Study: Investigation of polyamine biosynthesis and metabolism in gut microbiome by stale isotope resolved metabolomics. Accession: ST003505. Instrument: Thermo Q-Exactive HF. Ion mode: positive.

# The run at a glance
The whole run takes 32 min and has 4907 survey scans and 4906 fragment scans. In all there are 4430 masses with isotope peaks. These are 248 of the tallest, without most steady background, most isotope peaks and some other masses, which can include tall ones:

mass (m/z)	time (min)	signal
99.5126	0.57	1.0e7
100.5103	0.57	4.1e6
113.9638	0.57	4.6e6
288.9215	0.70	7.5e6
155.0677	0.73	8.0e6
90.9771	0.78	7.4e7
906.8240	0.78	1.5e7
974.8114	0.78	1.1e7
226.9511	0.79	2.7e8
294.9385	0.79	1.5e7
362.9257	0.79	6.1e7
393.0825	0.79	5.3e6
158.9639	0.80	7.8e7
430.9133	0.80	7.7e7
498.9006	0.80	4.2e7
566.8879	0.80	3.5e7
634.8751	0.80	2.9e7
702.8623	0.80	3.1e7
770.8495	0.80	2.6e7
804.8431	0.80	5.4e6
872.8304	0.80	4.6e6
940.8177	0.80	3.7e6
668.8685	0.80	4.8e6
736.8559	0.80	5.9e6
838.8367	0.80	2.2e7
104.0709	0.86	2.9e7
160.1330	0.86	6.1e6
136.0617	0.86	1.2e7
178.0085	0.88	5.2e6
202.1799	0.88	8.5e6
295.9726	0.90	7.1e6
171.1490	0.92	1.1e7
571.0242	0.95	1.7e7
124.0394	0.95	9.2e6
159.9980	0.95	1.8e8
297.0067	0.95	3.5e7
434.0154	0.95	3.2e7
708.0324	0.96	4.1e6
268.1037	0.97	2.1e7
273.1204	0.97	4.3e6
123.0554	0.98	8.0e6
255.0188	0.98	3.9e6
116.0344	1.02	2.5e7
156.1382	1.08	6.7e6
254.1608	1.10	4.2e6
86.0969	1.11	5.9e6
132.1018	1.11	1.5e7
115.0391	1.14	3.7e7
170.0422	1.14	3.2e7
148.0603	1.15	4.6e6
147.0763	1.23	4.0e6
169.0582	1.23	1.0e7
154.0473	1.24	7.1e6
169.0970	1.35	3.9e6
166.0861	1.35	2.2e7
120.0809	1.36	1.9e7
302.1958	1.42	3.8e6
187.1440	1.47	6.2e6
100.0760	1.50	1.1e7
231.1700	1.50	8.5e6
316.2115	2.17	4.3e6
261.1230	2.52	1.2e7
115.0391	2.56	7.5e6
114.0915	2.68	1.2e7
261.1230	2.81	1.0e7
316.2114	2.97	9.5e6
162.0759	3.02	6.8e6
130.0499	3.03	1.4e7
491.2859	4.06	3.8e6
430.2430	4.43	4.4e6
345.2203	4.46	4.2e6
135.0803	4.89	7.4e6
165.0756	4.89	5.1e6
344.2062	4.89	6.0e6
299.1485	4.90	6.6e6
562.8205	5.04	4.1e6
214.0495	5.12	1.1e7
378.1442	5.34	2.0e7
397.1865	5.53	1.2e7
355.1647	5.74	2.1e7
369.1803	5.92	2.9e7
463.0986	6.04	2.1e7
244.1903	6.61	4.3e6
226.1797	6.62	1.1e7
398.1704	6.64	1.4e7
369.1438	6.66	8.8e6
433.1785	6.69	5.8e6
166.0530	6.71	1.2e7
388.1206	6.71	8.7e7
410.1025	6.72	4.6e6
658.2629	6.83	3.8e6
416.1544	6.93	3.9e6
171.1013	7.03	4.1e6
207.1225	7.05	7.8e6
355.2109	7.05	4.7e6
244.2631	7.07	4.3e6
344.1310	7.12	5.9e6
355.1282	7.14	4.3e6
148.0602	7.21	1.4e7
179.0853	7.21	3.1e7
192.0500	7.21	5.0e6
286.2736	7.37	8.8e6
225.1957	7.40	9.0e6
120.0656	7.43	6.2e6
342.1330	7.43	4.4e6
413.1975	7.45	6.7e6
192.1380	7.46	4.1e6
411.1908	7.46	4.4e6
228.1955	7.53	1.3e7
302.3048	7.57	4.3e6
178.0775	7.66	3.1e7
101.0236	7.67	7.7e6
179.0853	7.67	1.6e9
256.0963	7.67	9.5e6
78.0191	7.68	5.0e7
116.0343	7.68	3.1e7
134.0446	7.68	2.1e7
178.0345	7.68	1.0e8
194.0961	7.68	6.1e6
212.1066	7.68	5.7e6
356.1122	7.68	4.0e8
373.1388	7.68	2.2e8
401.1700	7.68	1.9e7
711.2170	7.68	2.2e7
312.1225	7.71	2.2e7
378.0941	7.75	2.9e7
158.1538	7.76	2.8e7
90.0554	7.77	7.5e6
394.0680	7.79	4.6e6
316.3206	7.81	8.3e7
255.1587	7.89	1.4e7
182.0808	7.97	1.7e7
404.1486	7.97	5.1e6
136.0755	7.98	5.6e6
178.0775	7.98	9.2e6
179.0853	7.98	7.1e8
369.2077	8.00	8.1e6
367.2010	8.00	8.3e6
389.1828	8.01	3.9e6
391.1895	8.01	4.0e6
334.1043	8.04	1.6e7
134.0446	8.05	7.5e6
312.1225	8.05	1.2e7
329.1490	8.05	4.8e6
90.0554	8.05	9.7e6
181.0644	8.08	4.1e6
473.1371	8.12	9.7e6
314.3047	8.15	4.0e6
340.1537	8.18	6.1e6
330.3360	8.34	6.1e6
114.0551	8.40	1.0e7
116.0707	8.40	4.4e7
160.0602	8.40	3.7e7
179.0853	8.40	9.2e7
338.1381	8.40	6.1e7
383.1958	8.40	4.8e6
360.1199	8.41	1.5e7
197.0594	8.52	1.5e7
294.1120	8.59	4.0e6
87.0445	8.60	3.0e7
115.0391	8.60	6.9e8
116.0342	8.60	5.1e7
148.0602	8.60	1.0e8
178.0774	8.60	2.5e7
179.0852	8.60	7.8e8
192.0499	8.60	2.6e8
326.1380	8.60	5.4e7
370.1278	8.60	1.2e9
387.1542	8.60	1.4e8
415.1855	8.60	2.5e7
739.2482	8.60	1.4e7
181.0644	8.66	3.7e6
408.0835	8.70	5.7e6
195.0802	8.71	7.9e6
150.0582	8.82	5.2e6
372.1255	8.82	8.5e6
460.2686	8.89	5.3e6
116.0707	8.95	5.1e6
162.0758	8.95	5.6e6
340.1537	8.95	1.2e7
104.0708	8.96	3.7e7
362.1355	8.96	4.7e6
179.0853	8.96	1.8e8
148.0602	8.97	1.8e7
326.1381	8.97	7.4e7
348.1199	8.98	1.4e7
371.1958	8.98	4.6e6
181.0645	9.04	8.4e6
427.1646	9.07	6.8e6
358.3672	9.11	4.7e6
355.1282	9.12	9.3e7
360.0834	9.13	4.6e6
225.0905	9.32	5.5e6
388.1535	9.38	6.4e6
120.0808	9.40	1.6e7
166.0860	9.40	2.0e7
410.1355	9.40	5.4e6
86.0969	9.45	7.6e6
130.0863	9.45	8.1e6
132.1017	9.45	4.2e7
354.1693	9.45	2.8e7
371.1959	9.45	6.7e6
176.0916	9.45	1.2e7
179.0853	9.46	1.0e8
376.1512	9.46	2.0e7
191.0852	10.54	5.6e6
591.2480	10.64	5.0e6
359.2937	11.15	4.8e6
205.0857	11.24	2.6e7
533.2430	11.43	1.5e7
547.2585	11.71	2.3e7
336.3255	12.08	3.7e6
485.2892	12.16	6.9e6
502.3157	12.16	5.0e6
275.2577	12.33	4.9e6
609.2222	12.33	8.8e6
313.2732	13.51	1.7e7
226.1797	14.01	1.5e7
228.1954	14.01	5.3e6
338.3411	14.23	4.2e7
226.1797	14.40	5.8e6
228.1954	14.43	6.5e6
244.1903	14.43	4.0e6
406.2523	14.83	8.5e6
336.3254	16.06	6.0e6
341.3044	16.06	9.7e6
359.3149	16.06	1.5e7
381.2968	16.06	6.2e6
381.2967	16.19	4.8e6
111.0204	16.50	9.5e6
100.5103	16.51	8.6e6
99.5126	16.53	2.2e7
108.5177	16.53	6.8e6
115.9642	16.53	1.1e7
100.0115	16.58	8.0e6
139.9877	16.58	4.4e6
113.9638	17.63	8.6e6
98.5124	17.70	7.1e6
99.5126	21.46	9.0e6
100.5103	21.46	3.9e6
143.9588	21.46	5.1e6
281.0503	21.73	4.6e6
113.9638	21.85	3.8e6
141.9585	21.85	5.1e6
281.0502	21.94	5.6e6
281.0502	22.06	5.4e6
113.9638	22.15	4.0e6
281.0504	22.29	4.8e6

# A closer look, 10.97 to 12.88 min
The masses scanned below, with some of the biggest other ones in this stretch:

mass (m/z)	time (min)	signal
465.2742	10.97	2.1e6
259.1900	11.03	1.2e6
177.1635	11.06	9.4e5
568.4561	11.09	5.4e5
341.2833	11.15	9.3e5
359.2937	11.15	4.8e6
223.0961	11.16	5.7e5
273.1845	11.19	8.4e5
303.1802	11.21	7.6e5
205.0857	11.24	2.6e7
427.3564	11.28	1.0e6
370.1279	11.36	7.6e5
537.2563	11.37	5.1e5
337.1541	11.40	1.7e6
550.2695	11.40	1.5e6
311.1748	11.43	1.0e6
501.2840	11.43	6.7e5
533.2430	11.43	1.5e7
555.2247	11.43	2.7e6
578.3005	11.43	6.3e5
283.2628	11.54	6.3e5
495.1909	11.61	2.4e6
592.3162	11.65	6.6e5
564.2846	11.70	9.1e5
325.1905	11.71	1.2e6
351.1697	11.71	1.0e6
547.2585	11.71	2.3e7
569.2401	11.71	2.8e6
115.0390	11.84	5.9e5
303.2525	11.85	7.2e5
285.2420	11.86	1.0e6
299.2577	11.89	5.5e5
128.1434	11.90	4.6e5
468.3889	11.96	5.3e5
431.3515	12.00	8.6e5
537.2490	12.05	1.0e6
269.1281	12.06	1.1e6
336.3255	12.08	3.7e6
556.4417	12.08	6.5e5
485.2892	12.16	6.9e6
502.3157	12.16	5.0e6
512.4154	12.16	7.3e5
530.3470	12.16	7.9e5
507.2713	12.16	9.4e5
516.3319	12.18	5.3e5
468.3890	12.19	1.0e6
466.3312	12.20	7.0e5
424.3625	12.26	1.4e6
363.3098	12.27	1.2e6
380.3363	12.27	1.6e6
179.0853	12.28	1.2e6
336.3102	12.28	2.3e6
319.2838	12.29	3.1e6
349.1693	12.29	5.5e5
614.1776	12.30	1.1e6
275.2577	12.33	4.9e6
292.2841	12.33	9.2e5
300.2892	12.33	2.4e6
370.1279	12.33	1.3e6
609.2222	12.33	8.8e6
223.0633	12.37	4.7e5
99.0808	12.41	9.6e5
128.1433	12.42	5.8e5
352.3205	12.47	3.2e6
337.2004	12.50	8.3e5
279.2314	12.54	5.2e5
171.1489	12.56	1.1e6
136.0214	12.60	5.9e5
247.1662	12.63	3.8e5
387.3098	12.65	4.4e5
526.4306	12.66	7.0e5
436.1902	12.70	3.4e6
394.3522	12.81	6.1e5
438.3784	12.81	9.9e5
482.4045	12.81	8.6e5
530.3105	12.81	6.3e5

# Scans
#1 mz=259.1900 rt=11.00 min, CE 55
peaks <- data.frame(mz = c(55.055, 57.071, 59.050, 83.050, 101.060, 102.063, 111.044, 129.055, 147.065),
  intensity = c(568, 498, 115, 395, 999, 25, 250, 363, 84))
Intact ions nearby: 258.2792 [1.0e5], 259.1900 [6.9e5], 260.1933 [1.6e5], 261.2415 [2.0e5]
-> C14H27O4+; most likely C14H26O4 as [M+H]+. No structure assigned. Confidence 0.99. Likely class: Fatty Acyls.
Chance of each structure for C14H26O4 [M+H]+: Diisobutyl adipate, CC(C)COC(=O)CCCCC(=O)OCC(C)C, p=0.47 | dibutyladipate, CCCCOC(=O)CCCCC(=O)OCCCC, p=0.10 | none of these, p=0.43

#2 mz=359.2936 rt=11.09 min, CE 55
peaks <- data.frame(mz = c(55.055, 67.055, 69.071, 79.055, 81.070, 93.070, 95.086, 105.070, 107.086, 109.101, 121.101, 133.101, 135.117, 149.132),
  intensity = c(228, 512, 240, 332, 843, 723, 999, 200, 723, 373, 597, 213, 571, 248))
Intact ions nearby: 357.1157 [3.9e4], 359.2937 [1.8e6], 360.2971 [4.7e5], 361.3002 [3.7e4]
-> The ion is C24H39O2+. Confidence 1.00.

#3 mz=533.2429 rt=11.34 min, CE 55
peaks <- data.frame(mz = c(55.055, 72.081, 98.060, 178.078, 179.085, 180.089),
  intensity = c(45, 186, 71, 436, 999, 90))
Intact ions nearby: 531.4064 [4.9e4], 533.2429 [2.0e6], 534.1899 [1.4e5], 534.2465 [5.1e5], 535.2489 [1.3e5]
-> Assigned ions: 179.085 C14H11+, 98.060 C5H8NO+, 72.081 C4H10N+. C34H33N2O4+; most likely C34H32N2O4 as [M+H]+. No structure assigned. Confidence 0.93.
Chance of each structure for C34H32N2O4 [M+H]+: O=C(NCCCCNC(=O)OCC1c2ccccc2-c2ccccc21)OCC1c2ccccc2-c2ccccc21 (in silico), p=0.23 | none of these, p=0.77

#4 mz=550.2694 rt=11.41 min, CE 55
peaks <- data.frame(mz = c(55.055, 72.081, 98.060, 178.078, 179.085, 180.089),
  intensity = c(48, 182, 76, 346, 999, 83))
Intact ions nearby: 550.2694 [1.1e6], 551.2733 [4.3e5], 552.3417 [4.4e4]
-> Appears at about the same time as scan 3, and the two masses fit one molecule, C34H32N2O4, as [M+H]+ there and [M+NH4]+ here. That would make the ion C34H36N3O4+.

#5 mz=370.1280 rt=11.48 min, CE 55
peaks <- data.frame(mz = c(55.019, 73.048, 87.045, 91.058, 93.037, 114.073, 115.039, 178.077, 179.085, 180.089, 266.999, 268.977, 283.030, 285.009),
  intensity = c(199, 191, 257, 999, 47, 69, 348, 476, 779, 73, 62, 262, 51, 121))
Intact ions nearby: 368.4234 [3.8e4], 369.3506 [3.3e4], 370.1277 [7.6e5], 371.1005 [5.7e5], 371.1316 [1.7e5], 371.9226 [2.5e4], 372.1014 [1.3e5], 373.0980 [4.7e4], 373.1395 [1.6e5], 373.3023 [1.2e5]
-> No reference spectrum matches. No confident formula. Small ions: 115.039 C5H7O3+, 87.045 C4H7O2+.

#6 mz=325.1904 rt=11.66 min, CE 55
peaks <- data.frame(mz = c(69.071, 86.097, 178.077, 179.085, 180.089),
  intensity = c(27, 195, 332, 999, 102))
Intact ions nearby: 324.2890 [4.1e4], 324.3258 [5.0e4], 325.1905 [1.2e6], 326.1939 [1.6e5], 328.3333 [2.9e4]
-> Assigned ions: 179.085 C14H11+, 86.097 C5H12N+. The ion is C20H25N2O2+. Confidence 1.00.

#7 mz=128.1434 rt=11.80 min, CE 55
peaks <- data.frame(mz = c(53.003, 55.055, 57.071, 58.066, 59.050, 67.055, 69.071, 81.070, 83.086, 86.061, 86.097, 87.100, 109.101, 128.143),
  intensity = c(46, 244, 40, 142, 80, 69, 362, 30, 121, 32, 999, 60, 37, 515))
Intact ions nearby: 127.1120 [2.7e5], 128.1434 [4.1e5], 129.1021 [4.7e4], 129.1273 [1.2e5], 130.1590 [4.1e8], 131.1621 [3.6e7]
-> Fragments: 86.097 C5H12N+, 83.086 C6H11+, 69.071 C5H9+, 67.055 C5H7+, 58.066 C3H8N+, 55.055 C4H7+. C8H18N+; most likely C8H17N as [M+H]+. No structure assigned. Confidence 0.91.

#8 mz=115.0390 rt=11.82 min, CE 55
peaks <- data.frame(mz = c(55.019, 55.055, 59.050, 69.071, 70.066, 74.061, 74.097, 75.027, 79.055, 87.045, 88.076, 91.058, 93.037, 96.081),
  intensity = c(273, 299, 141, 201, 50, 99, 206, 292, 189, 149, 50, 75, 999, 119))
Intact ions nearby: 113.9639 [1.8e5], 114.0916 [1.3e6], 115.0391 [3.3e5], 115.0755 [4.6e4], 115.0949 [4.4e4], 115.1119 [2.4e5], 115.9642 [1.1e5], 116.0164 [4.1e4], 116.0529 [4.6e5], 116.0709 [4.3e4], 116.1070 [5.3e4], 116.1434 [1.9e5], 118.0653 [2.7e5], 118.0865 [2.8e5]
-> Best ion formula, uncertain: C5H7O3+. The call may need more than this one scan. The spectrum may be mixed.

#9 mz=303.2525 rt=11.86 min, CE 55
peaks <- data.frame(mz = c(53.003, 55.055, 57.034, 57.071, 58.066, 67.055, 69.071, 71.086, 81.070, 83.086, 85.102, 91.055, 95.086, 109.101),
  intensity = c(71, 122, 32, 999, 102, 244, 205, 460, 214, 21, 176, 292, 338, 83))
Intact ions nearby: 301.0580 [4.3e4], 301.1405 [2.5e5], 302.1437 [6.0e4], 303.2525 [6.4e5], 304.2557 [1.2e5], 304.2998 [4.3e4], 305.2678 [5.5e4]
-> Assigned product ions: 95.086 C7H11+, 71.086 C5H11+, 57.071 C4H9+. C17H35O4+; most likely C17H34O4 as [M+H]+. No structure assigned. Confidence 0.98.

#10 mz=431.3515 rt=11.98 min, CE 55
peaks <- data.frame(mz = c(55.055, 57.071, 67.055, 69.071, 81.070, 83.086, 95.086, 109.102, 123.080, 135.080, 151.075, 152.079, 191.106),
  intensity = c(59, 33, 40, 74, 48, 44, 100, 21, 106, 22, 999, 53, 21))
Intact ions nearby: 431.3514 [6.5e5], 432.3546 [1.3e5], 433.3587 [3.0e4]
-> Peaks explained: 151.075 C9H11O2+, 123.080 C8H11O+, 95.086 C7H11+, 81.070 C6H9+, 69.071 C5H9+, 55.055 C4H7+. The ion is C28H47O3+. Confidence 1.00. Likely class: Prenol lipids.

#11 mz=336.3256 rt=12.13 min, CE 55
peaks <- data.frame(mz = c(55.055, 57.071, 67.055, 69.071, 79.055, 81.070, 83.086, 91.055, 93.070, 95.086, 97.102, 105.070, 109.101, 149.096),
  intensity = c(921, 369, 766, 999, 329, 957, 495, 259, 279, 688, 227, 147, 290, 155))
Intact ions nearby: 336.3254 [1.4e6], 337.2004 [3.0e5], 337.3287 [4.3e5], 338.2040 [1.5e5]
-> Fragment formulas: 81.070 C6H9+, 69.071 C5H9+, 55.055 C4H7+. The ion is C22H42NO+. Confidence 0.99.

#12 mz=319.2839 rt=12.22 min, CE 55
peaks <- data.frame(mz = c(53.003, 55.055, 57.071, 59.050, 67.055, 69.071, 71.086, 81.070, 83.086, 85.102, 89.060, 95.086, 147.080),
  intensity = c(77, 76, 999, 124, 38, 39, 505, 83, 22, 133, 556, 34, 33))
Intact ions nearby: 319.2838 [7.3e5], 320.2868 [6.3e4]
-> Peaks explained: 85.102 C6H13+, 71.086 C5H11+, 57.071 C4H9+. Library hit: Triethylene Glycol Monododecyl Ether; C18H38O4; [M+H]+; CCCCCCCCCCCCOCCOCCOCCO. Branching and double-bond position are not determined by this spectrum.

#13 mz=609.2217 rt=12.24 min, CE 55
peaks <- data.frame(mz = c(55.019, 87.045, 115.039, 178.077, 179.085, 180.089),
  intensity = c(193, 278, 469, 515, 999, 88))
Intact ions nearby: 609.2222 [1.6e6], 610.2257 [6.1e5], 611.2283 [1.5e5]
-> Assigned ions: 179.085 C14H11+, 178.077 C9H9FN3+, 115.039 C5H7O3+, 87.045 C4H7O2+, 55.019 C3H3O+. Formula only (level 4): C28H29FN8O7, [M+H]+.

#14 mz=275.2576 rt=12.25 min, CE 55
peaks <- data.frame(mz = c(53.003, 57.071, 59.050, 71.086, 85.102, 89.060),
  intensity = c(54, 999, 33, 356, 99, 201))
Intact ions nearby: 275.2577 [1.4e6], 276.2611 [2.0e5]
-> Assigned ions: 71.086 C5H11+, 57.071 C4H9+. C16H35O3+; most likely C16H34O3 as [M+H]+. No structure assigned. Confidence 0.99. Likely class: Organooxygen compounds.
Chance of each structure for C16H34O3 [M+H]+: 2-(2-dodecoxyethoxy)ethanol, CCCCCCCCCCCCOCCOCCO, p=0.43 | 1-(2-methoxyethoxymethoxy)dodecane, CCCCCCCCCCCCOCOCCOC, p=0.05 | CCCCCCCCCCCCOCOCC(C)O (in silico), p=0.04 | CCCCCCCCCCCCOCOCCCO (in silico), p=0.04 | none of these, p=0.44

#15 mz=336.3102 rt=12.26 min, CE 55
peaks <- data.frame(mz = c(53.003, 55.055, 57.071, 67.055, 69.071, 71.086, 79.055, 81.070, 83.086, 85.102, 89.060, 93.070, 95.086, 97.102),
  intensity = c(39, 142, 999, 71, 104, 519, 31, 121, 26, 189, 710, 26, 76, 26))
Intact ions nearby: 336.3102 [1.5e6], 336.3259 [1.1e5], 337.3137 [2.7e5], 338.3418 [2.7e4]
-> Comes out with scan 12, and the two masses fit one molecule, C18H38O4, as [M+H]+ there and [M+NH4]+ here. Fragment formulas: 85.102 C6H13+, 71.086 C5H11+, 57.071 C4H9+, 55.055 C4H7+. [M+NH4]+ of C18H38O4; probably Triethylene Glycol Monododecyl Ether, CCCCCCCCCCCCOCCOCCOCCO or a near isomer. Confidence 0.75.

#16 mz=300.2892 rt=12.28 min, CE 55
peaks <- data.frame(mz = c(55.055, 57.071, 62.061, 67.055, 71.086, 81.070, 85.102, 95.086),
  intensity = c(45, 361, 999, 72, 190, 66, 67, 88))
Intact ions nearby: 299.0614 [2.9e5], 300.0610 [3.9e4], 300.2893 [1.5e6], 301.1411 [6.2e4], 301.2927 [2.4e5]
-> [M+H]+ of C18H37NO2; probably Palmitoylethanolamide, CCCCCCCCCCCCCCCC(=O)NCCO or a near isomer. Confidence 0.87. Likely class: Organonitrogen compounds.

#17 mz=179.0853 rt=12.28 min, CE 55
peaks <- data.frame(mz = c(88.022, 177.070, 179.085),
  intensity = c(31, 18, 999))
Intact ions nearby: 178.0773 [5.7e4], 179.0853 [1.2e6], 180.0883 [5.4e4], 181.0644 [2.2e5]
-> The ion is C14H11+.

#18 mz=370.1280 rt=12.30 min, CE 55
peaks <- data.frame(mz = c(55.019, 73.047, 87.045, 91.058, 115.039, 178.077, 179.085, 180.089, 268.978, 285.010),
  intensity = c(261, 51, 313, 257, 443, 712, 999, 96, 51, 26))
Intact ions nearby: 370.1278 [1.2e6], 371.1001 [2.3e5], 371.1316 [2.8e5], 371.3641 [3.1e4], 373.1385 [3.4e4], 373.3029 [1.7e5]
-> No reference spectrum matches. No confident formula. Small ions: 115.039 C5H7O3+, 87.045 C4H7O2+.

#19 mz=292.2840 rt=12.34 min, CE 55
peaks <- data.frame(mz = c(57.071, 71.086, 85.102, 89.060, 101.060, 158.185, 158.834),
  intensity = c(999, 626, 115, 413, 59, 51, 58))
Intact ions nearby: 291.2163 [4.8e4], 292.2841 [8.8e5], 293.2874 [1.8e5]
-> Appears at about the same time as scan 14, and the two masses fit one molecule, C16H34O3, as [M+H]+ there and [M+NH4]+ here. That would make the ion C16H38NO3+.
Chance of each structure for C16H34O3 [M+NH4]+: 2-(2-dodecoxyethoxy)ethanol, CCCCCCCCCCCCOCCOCCO, p=0.46 | 2-[2-(10-methylundecoxy)ethoxy]ethanol, CC(C)CCCCCCCCCOCCOCCO, p=0.04 | 2-[2-(9-methylundecoxy)ethoxy]ethanol, CCC(C)CCCCCCCCOCCOCCO, p=0.03 | none of these, p=0.47

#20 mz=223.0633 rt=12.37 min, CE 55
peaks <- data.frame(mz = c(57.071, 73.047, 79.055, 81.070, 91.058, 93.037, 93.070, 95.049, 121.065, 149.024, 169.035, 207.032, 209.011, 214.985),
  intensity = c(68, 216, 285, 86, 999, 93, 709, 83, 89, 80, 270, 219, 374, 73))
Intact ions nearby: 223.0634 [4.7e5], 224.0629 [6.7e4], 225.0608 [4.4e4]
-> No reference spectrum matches. No confident formula. Small ions: 121.065 C8H9O+, 95.049 C6H7O+, 93.070 C7H9+, 81.070 C6H9+, 79.055 C6H7+.

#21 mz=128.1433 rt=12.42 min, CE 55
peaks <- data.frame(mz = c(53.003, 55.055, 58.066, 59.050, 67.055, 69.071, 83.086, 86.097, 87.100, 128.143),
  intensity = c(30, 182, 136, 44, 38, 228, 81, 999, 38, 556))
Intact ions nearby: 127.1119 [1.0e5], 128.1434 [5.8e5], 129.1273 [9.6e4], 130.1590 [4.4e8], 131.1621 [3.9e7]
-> Assigned product ions: 86.097 C5H12N+, 69.071 C5H9+. C8H18N+; most likely C8H17N as [M+H]+. No structure assigned. Confidence 0.92.

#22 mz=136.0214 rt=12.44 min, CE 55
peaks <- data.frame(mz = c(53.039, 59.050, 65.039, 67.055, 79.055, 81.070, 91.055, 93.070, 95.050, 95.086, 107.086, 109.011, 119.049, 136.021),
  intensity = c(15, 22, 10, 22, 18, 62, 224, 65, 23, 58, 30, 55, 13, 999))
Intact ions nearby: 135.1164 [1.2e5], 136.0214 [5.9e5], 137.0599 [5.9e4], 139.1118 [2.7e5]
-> Peaks explained: 109.011 C6H5S+, 65.039 C5H5+. Best ion formula, uncertain: C7H6NS+.

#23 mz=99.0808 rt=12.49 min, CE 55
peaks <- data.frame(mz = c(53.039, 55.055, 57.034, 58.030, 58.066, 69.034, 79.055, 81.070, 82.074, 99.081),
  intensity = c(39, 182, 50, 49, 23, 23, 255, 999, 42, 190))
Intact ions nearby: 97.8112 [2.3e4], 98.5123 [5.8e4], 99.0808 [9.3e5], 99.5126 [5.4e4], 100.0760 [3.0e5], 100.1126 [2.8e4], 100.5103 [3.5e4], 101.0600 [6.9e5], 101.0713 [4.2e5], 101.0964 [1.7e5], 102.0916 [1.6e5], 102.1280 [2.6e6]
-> Assigned product ions: 81.070 C6H9+, 57.034 C3H5O+, 55.055 C4H7+. C6H11O+; most likely C6H10O as [M+H]+. No structure assigned. Confidence 0.78.
Chance of each structure for C6H10O [M+H]+: Cyclohexanone, O=C1CCCCC1, p=0.25 | 3-methylcyclopentanone, CC1CCC(=O)C1, p=0.08 | 4-hexen-3-one, CC=CC(=O)CC, p=0.07 | none of these, p=0.60

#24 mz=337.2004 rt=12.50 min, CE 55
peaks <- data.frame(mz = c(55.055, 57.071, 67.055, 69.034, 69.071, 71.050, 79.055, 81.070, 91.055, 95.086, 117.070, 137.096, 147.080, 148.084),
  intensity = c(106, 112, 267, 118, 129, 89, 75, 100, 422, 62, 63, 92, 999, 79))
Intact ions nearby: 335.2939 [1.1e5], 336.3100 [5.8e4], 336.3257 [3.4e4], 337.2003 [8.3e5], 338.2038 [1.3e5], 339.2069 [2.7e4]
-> Fragment formulas: 147.080 C10H11O+, 91.055 C7H7+, 69.071 C5H9+, 67.055 C5H7+. Best ion formula, uncertain: C19H29O5+. Confidence 0.74.

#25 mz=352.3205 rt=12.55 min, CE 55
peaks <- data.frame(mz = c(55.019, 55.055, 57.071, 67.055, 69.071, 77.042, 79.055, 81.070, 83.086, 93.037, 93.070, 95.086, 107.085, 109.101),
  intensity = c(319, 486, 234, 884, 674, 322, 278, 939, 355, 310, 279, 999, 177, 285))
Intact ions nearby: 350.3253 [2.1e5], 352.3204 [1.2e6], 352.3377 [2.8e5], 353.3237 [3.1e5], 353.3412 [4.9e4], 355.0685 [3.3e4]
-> Assigned product ions: 95.086 C7H11+, 83.086 C6H11+, 81.070 C6H9+, 69.071 C5H9+, 67.055 C5H7+, 55.055 C4H7+. The ion is C22H42NO2+. Confidence 0.99.

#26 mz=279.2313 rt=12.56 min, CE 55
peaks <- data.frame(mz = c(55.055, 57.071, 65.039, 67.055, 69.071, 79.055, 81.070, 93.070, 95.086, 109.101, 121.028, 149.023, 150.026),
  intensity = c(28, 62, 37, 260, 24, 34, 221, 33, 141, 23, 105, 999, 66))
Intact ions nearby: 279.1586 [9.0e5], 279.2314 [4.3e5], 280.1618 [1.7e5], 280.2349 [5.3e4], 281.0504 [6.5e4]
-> The ion is C18H31O2+. Much of the strong signal is not assigned to this ion. The spectrum may be mixed.

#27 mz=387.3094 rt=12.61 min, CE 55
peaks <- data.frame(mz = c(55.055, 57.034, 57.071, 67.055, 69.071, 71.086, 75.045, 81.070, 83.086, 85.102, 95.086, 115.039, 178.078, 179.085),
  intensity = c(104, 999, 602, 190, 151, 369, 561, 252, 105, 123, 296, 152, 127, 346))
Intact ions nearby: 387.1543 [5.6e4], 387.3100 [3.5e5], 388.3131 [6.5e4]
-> Assigned product ions: 95.086 C7H11+, 81.070 C6H9+, 75.045 C3H7O2+, 71.086 C5H11+, 57.071 C4H9+, 57.034 C3H5O+. C22H43O5+; most likely C22H42O5 as [M+H]+. No structure assigned. Confidence 0.81.

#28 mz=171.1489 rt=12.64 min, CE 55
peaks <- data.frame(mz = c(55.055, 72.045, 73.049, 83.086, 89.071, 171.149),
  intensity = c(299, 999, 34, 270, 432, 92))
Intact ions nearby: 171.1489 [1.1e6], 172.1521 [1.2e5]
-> C9H19N2O+; most likely C9H18N2O as [M+H]+. No structure assigned. Confidence 0.89.
Chance of each structure for C9H18N2O [M+H]+: 3-Cyclohexyl-1,1-dimethylurea, CN(C)C(=O)NC1CCCCC1, p=0.28 | none of these, p=0.72

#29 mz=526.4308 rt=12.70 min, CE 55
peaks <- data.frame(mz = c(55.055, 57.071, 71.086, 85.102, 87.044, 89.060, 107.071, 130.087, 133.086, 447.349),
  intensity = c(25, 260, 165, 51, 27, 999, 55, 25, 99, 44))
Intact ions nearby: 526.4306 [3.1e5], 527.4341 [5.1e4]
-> Fragment formulas: 107.071 C4H11O3+, 85.102 C6H13+, 71.086 C5H11+, 57.071 C4H9+. [M+NH4]+ of C27H56O8; a weak lead is CCCCCCCCCCCCCOCCOCCOCCOCCOCCOCCOCCO or something close to it. Confidence 0.66. Likely class: Organooxygen compounds.

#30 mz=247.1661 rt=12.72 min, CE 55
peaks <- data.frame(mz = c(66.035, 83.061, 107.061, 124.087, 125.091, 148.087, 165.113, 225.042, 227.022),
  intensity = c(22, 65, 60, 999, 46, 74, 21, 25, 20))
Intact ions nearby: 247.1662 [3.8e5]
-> Fragments: 148.087 C8H10N3+, 124.087 C6H10N3+, 83.061 C4H7N2+. Best ion formula, uncertain: C12H19N6+. Confidence 0.74.

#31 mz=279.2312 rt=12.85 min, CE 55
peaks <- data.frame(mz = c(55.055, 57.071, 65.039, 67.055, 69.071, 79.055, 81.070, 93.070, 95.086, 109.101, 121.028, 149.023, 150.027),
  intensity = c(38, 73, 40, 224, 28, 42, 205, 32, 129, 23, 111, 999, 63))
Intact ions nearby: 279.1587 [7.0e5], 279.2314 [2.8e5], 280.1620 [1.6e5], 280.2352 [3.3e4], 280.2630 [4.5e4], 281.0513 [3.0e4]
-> Assigned product ions: 95.086 C7H11+, 81.070 C6H9+, 79.055 C6H7+, 67.055 C5H7+, 65.039 C5H5+, 57.071 C4H9+. The ion is C18H31O2+. Much of the strong signal is not assigned to this ion. The spectrum may be mixed.

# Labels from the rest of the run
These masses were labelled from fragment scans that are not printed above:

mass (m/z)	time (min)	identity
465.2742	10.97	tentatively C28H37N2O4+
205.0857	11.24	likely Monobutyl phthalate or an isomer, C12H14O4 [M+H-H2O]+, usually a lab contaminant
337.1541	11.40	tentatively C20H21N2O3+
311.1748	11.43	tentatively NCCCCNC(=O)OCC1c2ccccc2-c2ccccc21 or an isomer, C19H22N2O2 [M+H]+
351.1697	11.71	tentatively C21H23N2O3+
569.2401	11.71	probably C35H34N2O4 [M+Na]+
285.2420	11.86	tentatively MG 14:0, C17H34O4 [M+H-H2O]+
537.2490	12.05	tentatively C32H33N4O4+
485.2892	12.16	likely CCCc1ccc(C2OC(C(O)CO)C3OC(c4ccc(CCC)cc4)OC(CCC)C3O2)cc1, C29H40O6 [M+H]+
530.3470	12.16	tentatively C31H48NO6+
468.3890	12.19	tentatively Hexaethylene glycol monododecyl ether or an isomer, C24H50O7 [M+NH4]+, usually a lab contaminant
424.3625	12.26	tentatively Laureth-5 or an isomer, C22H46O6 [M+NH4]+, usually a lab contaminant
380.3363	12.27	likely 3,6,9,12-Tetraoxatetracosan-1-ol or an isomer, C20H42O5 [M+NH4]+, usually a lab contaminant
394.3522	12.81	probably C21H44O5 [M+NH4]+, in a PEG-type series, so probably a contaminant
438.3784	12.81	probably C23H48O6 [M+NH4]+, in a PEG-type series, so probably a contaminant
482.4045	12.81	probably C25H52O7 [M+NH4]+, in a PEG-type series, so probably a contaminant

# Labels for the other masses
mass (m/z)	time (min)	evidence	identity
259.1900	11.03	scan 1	probably C14H26O4 [M+H]+
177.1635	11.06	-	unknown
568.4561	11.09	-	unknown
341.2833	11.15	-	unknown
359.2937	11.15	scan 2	C24H39O2+
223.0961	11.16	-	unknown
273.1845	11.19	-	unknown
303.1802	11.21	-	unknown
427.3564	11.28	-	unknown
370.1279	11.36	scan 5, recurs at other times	unknown (perhaps background, or a peak's tail)
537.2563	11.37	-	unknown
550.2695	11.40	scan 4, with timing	probably [M+NH4]+ of the molecule that gives 533.2430 (C34H32N2O4)
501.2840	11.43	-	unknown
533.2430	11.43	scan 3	probably C34H32N2O4 [M+H]+
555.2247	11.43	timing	probably [M+Na]+ of the molecule that gives 533.2430 (C34H32N2O4)
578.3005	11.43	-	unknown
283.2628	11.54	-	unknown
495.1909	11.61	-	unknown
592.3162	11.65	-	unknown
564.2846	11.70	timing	probably [M+NH4]+ of the molecule that gives 569.2401 (C35H34N2O4)
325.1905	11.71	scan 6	C20H25N2O2+
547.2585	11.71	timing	probably [M+H]+ of the molecule that gives 569.2401 (C35H34N2O4)
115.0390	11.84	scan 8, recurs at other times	tentatively C5H7O3+ (the spectrum may be mixed) (perhaps background, or a peak's tail)
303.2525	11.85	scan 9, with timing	probably [M+H]+ of the molecule that gives 285.2420 (tentatively MG 14:0)
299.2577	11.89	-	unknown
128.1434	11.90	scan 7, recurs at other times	probably C8H17N [M+H]+ (perhaps background, or a peak's tail)
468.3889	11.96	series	probably a PEG-type polymer or detergent, one of a series 44.026 Da apart in neutral mass
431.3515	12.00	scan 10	C28H47O3+
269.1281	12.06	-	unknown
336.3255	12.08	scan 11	C22H42NO+
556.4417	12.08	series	probably a PEG-type polymer or detergent, one of a series 44.026 Da apart in neutral mass
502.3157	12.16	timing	probably [M+NH4]+ of the molecule that gives 485.2892 (C29H40O6)
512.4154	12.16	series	probably a PEG-type polymer or detergent, one of a series 44.026 Da apart in neutral mass
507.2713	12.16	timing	probably [M+Na]+ of the molecule that gives 485.2892 (C29H40O6)
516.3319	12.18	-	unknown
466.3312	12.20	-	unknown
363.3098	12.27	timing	probably [M+H]+ of the molecule that gives 380.3363 (likely 3,6,9,12-Tetraoxatetracosan-1-ol or an isomer), usually a lab contaminant
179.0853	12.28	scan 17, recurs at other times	probably C14H11+ (perhaps background, or a peak's tail)
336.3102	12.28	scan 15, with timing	probably [M+NH4]+ of the molecule that gives 319.2838 (putatively Triethylene Glycol Monododecyl Ether or an isomer), usually a lab contaminant
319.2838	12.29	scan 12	putatively Triethylene Glycol Monododecyl Ether or an isomer, C18H38O4 [M+H]+, usually a lab contaminant
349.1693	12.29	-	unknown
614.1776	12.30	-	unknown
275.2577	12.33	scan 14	probably C16H34O3 [M+H]+
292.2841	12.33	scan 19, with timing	probably [M+NH4]+ of the molecule that gives 275.2577 (C16H34O3)
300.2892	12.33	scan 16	likely Palmitoylethanolamide or an isomer, C18H37NO2 [M+H]+
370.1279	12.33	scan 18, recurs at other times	unknown (perhaps background, or a peak's tail)
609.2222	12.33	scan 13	probably C28H29FN8O7 [M+H]+
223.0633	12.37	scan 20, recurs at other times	unknown (perhaps background, or a peak's tail)
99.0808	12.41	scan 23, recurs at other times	probably C6H10O [M+H]+ (perhaps background, or a peak's tail)
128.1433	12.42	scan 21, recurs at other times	probably C8H17N [M+H]+ (perhaps background, or a peak's tail)
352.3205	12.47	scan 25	C22H42NO2+
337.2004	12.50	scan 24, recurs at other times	tentatively C19H29O5+ (perhaps background, or a peak's tail)
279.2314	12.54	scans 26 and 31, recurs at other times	probably C18H31O2+ (the spectrum may be mixed) (perhaps background, or a peak's tail)
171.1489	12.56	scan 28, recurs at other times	probably C9H18N2O [M+H]+ (perhaps background, or a peak's tail)
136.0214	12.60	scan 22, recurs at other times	tentatively C7H6NS+ (perhaps background, or a peak's tail)
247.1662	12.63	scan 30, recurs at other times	tentatively C12H19N6+ (perhaps background, or a peak's tail)
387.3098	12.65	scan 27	probably C22H42O5 [M+H]+
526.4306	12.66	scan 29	tentatively CCCCCCCCCCCCCOCCOCCOCCOCCOCCOCCOCCO or an isomer, C27H56O8 [M+NH4]+, usually a lab contaminant
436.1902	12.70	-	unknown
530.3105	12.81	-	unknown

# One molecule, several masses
- At 11.43 min, 3 masses probably come from one molecule, C34H32N2O4: 533.2430 [M+H]+, 555.2247 [M+Na]+ and 550.2695 [M+NH4]+.
- At 11.71 min, 3 masses probably come from one molecule, C35H34N2O4: 569.2401 [M+Na]+, 547.2585 [M+H]+ and 564.2846 [M+NH4]+.
- At 11.86 min, 2 masses probably come from one molecule, tentatively MG 14:0 (C17H34O4): 285.2420 [M+H-H2O]+ and 303.2525 [M+H]+.
- At 12.16 min, 3 masses probably come from one molecule, likely CCCc1ccc(C2OC(C(O)CO)C3OC(c4ccc(CCC)cc4)OC(CCC)C3O2)cc1 (C29H40O6): 485.2892 [M+H]+, 507.2713 [M+Na]+ and 502.3157 [M+NH4]+.
- At 12.27 min, 2 masses probably come from one molecule, likely 3,6,9,12-Tetraoxatetracosan-1-ol or an isomer (C20H42O5), usually a lab contaminant: 380.3363 [M+NH4]+ and 363.3098 [M+H]+.
- At 12.29 min, 2 masses probably come from one molecule, putatively Triethylene Glycol Monododecyl Ether or an isomer (C18H38O4), usually a lab contaminant: 319.2838 [M+H]+ and 336.3102 [M+NH4]+.
- At 12.33 min, 2 masses probably come from one molecule, C16H34O3: 275.2577 [M+H]+ and 292.2841 [M+NH4]+.